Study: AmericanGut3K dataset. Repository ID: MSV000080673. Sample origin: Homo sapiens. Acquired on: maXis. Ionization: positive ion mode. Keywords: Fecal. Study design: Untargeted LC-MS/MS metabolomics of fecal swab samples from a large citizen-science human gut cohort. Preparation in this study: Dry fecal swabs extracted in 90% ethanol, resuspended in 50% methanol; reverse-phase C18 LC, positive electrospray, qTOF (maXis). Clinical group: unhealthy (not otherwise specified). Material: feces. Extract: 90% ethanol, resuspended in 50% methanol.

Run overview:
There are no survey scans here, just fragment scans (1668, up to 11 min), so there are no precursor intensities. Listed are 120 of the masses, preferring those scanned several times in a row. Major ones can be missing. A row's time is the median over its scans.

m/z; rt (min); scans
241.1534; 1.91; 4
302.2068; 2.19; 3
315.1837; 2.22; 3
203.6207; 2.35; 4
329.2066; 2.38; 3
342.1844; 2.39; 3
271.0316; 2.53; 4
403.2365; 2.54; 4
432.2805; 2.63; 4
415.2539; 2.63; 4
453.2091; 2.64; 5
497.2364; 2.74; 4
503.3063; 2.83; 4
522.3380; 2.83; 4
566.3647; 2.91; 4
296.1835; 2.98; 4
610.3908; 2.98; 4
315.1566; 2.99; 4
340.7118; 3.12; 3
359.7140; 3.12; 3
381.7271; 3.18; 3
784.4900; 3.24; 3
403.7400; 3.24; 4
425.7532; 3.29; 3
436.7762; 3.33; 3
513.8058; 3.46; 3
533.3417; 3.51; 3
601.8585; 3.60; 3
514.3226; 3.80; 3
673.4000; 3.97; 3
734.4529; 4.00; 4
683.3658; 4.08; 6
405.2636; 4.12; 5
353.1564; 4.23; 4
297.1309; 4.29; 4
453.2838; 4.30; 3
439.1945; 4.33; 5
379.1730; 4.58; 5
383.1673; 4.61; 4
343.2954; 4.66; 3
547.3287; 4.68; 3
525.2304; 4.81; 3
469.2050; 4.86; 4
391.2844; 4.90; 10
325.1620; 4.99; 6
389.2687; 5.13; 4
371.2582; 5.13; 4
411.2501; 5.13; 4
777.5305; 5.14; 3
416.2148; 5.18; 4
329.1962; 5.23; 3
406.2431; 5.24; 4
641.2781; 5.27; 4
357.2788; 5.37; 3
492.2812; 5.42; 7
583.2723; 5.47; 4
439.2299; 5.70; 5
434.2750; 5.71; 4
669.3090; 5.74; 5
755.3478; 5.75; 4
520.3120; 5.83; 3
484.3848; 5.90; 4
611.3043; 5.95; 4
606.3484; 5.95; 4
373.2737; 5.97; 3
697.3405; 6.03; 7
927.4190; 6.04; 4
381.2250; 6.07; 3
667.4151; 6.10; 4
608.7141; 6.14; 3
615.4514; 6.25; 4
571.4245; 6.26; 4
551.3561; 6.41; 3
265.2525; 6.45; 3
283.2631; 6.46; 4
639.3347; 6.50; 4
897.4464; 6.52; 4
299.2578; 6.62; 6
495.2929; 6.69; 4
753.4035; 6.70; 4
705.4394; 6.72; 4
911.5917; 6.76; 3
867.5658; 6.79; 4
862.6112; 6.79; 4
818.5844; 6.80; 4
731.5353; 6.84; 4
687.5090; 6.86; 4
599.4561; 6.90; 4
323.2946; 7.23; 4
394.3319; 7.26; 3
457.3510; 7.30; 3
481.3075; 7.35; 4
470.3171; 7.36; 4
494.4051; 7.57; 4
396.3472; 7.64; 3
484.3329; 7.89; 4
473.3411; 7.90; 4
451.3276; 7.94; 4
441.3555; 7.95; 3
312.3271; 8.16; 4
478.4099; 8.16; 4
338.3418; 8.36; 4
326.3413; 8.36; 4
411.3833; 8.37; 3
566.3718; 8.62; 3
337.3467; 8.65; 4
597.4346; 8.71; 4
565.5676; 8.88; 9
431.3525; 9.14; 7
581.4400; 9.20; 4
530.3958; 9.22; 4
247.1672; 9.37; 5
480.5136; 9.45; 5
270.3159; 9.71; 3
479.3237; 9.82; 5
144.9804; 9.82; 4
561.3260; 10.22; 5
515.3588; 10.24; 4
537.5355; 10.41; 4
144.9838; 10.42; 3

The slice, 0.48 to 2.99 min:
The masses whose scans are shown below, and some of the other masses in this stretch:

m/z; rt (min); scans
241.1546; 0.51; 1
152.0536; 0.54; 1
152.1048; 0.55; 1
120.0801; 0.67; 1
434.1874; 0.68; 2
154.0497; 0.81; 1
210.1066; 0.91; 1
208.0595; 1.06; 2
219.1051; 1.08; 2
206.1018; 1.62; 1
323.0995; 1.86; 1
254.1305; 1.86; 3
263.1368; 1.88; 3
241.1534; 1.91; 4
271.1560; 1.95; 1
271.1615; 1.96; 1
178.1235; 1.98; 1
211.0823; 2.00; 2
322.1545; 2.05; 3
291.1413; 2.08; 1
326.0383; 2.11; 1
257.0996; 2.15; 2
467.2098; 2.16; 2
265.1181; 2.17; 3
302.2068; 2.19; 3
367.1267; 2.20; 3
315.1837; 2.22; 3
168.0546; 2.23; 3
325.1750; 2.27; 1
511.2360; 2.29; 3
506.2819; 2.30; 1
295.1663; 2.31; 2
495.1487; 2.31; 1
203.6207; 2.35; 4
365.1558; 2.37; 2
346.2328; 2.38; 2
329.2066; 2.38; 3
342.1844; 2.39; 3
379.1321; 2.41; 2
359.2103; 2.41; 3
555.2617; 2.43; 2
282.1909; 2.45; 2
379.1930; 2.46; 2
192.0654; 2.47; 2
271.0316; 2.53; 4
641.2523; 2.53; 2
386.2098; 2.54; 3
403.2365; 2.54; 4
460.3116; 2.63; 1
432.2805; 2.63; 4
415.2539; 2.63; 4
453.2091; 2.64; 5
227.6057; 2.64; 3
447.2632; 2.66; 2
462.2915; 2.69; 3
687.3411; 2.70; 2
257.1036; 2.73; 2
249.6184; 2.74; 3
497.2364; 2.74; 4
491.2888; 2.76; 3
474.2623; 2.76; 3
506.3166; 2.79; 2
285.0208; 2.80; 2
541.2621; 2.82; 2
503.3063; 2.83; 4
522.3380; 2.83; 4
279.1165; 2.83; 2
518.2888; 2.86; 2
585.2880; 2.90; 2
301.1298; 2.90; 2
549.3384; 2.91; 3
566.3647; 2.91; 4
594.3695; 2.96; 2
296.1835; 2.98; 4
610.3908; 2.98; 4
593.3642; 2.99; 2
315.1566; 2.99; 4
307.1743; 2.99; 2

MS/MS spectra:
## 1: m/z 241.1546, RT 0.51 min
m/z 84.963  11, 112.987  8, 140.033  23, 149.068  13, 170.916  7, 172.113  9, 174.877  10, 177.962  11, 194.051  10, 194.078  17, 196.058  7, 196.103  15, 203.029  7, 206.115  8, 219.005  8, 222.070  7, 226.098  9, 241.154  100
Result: Best ion formula, uncertain: C12H21N2O3+.

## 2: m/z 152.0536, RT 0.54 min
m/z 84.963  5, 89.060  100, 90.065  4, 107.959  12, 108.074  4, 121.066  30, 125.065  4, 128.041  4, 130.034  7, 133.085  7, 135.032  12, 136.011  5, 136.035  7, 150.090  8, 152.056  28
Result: No confident match or formula.

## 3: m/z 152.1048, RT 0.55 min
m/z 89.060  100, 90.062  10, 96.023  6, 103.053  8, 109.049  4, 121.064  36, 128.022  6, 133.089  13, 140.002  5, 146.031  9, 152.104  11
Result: Neutral losses: CH5N to 121.064.

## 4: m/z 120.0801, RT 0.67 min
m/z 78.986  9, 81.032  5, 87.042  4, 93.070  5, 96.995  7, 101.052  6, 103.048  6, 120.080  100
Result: The ion is C8H10N+. This scan alone may not settle the call.

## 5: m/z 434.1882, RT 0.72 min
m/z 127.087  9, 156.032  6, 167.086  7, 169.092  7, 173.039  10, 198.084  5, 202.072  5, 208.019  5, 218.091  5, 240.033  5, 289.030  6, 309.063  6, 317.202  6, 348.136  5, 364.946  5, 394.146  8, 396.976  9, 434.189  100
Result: Best ion formula, uncertain: C25H28N3O2S+. This scan alone may not settle the call.

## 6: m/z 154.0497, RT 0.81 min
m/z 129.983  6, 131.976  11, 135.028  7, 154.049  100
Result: Best ion formula, uncertain: C7H8NO3+.

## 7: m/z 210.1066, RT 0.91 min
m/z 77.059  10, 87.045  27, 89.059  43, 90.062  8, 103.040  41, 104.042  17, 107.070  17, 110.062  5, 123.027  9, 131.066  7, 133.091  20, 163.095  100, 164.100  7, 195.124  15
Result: Small ions: 107.070 C4H11O3+, 77.059 C3H9O2+.

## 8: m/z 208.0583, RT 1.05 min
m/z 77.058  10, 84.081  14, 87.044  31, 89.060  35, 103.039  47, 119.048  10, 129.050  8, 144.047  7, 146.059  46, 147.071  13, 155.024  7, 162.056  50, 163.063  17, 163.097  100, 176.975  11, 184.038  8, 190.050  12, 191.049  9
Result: Small ions: 103.039 C4H7O3+, 89.060 C4H9O2+, 87.044 C4H7O2+, 84.081 C5H10N+. Commonly read as 89.060 (polyethylene glycol unit), though other structures fit.

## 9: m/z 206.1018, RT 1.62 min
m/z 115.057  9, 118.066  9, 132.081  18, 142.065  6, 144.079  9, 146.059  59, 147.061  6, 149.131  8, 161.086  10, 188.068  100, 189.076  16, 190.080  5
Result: Best ion formula, uncertain: C11H13N2O2+. What was isolated is the M+1 isotope of that ion.

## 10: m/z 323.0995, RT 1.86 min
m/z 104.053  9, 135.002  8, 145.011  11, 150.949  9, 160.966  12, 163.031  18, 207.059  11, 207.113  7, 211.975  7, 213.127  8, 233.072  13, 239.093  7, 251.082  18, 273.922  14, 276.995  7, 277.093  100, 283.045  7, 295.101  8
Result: Tentatively CC(C)(C)c1onc(OCP(=O)(O)O)c1CC(N)C(=O)O (C11H19N2O7P, [M+H]+).
Ranked candidates for C11H19N2O7P [M+H]+:
  CC(C)(C)c1onc(OCP(=O)(O)O)c1CC(N)C(=O)O, p=0.66
  other, p=0.34
Annotated peaks:
  277.093 C10H18N2O5P+

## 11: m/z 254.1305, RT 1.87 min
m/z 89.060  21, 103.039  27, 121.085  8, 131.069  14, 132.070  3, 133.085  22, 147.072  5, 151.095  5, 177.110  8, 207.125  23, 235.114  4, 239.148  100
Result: No confident match or formula.

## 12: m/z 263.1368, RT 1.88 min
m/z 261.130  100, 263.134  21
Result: Best ion formula, uncertain: C12H20N2NaO3+. This ion alone may not settle the call.

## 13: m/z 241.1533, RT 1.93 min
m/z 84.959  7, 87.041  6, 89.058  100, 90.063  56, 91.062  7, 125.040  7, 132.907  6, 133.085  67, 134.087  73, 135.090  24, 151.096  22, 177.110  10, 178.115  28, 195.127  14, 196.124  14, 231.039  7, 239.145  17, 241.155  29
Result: Best ion formula, uncertain: C12H21N2O3+. This scan alone may not settle the call.

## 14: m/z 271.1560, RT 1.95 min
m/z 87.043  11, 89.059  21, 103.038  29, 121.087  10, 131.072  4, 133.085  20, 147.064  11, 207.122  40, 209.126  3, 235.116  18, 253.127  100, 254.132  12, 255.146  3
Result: Small ions: 121.087 C5H13O3+.

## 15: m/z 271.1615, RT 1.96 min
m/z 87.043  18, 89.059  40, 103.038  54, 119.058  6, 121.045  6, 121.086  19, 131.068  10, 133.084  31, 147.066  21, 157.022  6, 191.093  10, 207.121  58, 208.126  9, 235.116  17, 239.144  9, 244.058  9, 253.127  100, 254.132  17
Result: Small ions: 121.086 C5H13O3+, 89.059 C4H9O2+. Commonly read as 89.059 (polyethylene glycol unit), though other structures fit.

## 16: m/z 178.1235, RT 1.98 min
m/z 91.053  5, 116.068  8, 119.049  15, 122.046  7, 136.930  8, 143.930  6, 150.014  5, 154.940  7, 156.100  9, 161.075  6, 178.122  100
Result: The ion is C11H16NO+. This scan alone may not settle the call.

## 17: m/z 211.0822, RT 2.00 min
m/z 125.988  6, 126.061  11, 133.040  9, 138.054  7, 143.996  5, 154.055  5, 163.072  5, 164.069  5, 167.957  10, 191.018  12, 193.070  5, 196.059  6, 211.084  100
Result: The ion is C8H11N4O3+. This scan alone may not settle the call.

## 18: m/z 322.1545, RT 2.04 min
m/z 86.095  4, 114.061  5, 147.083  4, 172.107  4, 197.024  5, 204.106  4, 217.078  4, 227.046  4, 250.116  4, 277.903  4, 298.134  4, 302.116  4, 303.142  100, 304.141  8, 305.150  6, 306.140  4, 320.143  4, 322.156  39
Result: Ion C19H20N3O2+, likely [M+H]+ of C19H19N3O2; structure open.

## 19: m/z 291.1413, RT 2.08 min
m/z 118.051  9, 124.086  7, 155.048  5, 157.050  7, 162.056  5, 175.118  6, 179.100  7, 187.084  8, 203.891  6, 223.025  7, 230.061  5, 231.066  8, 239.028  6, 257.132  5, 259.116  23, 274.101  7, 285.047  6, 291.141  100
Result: Neutral losses: CH4O to 259.116. Small ions: 124.086 C6H10N3+.

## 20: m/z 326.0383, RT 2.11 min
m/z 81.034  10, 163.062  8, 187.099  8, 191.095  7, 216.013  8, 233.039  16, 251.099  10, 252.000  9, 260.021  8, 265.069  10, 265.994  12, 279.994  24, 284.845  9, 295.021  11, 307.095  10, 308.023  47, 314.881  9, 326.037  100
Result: Best ion formula, uncertain: C11H12N5O3S2+. This scan alone may not settle the call.

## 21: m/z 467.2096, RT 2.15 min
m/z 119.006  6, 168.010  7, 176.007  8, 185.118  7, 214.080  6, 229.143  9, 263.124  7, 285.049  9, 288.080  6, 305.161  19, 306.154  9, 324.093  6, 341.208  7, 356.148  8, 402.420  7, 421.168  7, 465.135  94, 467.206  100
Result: Best ion formula, uncertain: C18H36NaO12+. This ion alone may not settle the call.

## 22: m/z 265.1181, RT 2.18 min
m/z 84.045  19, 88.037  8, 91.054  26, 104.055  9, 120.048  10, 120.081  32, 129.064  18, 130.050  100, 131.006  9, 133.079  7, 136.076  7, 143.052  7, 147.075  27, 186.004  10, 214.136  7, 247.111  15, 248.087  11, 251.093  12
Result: Tentatively Phenylacetylglutamine, NC(=O)CCC(NC(=O)Cc1ccccc1)C(=O)O (C13H16N2O4, [M+H]+). Class: Carboxylic acids and derivatives.
Ranked candidates for C13H16N2O4 [M+H]+:
  Phenylacetylglutamine, NC(=O)CCC(NC(=O)Cc1ccccc1)C(=O)O, p=0.58
  other, p=0.42
Annotated peaks:
  136.076 C8H10NO+
  130.050 C5H8NO3+
  120.081 C8H10N+
  91.054 C7H7+
  84.045 C4H6NO+

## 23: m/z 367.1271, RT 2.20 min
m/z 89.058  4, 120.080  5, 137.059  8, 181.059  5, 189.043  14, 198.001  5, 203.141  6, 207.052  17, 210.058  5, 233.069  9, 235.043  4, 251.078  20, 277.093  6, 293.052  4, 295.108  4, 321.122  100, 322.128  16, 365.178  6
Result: Best ion formula, uncertain: C20H19N2O5+. This scan alone may not settle the call.
Annotated peaks:
  321.122 C19H17N2O3+
  295.108 C17H15N2O3+
  251.078 C12H13NO5+•
  233.069 C15H9N2O+
  207.052 C10H9NO4+•
  189.043 C10H7NO3+•
  137.059 C8H9O2+
  120.080 C8H10N+

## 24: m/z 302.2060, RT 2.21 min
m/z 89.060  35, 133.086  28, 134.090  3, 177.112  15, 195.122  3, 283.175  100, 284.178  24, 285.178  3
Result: Probably not a sample metabolite as such: magnesium adduct ion, MgC16H31O2Na+.

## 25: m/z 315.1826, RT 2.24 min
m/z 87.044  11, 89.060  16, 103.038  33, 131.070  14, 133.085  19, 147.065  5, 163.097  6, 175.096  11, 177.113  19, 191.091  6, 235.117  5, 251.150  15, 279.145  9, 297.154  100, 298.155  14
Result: Probably not a sample metabolite as such: magnesium adduct ion, MgC15H31O3S+.

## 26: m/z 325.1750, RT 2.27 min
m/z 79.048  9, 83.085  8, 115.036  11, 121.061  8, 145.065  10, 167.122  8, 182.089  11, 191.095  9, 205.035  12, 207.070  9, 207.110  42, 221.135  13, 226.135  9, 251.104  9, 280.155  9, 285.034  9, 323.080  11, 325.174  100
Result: Best ion formula, uncertain: C16H25N2O5+. This scan alone may not settle the call.

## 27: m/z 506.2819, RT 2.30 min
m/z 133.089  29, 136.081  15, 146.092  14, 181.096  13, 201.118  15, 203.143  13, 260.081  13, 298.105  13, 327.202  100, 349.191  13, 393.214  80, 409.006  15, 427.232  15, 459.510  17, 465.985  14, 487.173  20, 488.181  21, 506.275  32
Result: Best ion formula, uncertain: C20H44NO13+. This scan alone may not settle the call.

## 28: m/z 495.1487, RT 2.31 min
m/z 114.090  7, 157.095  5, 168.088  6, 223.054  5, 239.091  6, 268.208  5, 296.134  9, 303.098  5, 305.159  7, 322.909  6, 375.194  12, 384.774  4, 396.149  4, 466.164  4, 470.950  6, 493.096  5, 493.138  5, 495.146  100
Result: Best ion formula, uncertain: C19H28KN4O9+. This ion alone may not settle the call.

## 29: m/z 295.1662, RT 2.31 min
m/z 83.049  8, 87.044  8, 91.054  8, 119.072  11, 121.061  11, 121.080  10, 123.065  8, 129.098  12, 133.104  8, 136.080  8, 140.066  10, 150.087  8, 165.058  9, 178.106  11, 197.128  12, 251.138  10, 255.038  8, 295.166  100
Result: Best ion formula, uncertain: C15H23N2O4+. This scan alone may not settle the call.

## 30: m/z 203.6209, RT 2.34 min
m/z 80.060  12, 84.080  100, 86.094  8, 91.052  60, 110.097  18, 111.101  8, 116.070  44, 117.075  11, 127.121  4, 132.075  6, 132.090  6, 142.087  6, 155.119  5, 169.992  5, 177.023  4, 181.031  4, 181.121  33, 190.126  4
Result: Not annotated.

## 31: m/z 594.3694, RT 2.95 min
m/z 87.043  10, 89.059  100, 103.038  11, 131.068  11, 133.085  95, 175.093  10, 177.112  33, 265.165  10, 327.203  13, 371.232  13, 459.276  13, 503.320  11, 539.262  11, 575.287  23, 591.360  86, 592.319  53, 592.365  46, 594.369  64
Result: Ion C25H56NO14+, likely [M+NH4]+ of C25H52O14; structure open. Class: Organooxygen compounds.
Annotated peaks:
  594.369 C25H56NO14+ precursor
  327.203 C14H31O8+
  265.165 C12H25O6+
  133.085 C6H13O3+
  103.038 C4H7O3+
  89.059 C4H9O2+
  87.043 C4H7O2+

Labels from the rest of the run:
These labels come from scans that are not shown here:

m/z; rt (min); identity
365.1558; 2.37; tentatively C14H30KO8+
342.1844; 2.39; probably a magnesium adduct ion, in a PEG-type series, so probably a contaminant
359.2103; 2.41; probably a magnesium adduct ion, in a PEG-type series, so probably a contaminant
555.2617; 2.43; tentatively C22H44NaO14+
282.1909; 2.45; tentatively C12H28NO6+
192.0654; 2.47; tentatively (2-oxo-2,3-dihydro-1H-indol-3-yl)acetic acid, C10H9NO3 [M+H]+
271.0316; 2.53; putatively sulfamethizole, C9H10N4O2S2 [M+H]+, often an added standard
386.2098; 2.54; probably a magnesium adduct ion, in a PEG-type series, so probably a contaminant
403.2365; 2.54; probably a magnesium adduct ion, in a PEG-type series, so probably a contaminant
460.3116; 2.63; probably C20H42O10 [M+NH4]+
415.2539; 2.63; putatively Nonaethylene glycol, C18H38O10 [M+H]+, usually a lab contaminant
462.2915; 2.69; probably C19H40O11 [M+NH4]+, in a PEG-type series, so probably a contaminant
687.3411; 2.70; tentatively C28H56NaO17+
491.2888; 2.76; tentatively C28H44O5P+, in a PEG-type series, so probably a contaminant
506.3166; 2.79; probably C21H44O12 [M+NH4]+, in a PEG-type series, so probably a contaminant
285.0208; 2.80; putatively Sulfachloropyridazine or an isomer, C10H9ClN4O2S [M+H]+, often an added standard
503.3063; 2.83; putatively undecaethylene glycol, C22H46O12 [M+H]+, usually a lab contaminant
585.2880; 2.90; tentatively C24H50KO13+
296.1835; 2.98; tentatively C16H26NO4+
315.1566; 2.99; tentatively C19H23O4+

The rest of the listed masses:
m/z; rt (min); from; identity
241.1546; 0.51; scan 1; tentatively C12H21N2O3+
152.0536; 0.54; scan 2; unknown
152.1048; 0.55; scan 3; unknown
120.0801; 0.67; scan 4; probably C8H10N+
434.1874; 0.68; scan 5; tentatively C25H28N3O2S+
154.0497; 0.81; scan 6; tentatively C7H8NO3+
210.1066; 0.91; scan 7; unknown
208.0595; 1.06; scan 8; unknown
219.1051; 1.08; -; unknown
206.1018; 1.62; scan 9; perhaps an isotope peak of C11H13N2O2+
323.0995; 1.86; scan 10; tentatively CC(C)(C)c1onc(OCP(=O)(O)O)c1CC(N)C(=O)O, C11H19N2O7P [M+H]+
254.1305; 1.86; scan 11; unknown
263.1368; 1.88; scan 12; tentatively C12H20N2NaO3+
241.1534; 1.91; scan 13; tentatively C12H21N2O3+
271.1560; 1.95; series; likely a PEG-type polymer or detergent, one of a series with steps of C2H4O
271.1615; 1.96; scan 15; unknown
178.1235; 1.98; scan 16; probably C11H16NO+
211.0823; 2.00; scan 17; probably C8H11N4O3+
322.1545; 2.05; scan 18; probably C19H19N3O2 [M+H]+
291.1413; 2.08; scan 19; unknown
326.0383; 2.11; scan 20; tentatively C11H12N5O3S2+
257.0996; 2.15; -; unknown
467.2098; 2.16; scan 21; tentatively C18H36NaO12+
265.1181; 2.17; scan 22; tentatively Phenylacetylglutamine, C13H16N2O4 [M+H]+
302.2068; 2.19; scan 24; probably a magnesium adduct ion
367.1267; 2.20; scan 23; tentatively C20H19N2O5+
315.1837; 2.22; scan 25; probably a magnesium adduct ion, in a PEG-type series, so probably a contaminant
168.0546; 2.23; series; likely a PEG-type polymer or detergent, one of a series with steps of C2H4O
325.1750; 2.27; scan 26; tentatively C16H25N2O5+
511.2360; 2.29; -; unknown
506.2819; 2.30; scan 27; tentatively C20H44NO13+
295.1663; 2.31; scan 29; tentatively C15H23N2O4+
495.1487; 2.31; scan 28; tentatively C19H28KN4O9+
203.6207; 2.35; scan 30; unknown
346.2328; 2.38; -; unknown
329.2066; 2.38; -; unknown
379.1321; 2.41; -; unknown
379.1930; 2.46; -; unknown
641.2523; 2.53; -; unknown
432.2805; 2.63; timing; probably [M+NH4]+ of the molecule that gives 415.2539 (putatively Nonaethylene glycol), usually a lab contaminant
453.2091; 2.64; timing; probably [M+K]+ of the molecule that gives 415.2539 (putatively Nonaethylene glycol), usually a lab contaminant
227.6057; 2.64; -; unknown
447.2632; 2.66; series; likely a PEG-type polymer or detergent, one of a series with steps of C2H4O
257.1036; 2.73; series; likely a PEG-type polymer or detergent, one of a series with steps of C2H4O
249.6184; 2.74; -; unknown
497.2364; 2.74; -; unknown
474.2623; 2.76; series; likely a PEG-type polymer or detergent, one of a series with steps of C2H4O
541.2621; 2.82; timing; probably [M+K]+ of the molecule that gives 503.3063 (putatively undecaethylene glycol), usually a lab contaminant
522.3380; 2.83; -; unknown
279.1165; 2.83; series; likely a PEG-type polymer or detergent, one of a series with steps of C2H4O
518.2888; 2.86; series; likely a PEG-type polymer or detergent, one of a series with steps of C2H4O
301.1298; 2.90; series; likely a PEG-type polymer or detergent, one of a series with steps of C2H4O
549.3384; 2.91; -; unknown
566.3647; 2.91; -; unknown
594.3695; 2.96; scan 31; probably C25H52O14 [M+NH4]+, in a PEG-type series, so probably a contaminant
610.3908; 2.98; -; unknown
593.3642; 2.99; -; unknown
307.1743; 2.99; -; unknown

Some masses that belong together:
- At 2.63 min, 3 masses probably come from one molecule, putatively Nonaethylene glycol (C18H38O10), usually a lab contaminant: 415.2539 [M+H]+, 432.2805 [M+NH4]+ and 453.2091 [M+K]+.
- At 2.83 min, 2 masses probably come from one molecule, putatively undecaethylene glycol (C22H46O12), usually a lab contaminant: 503.3063 [M+H]+ and 541.2621 [M+K]+.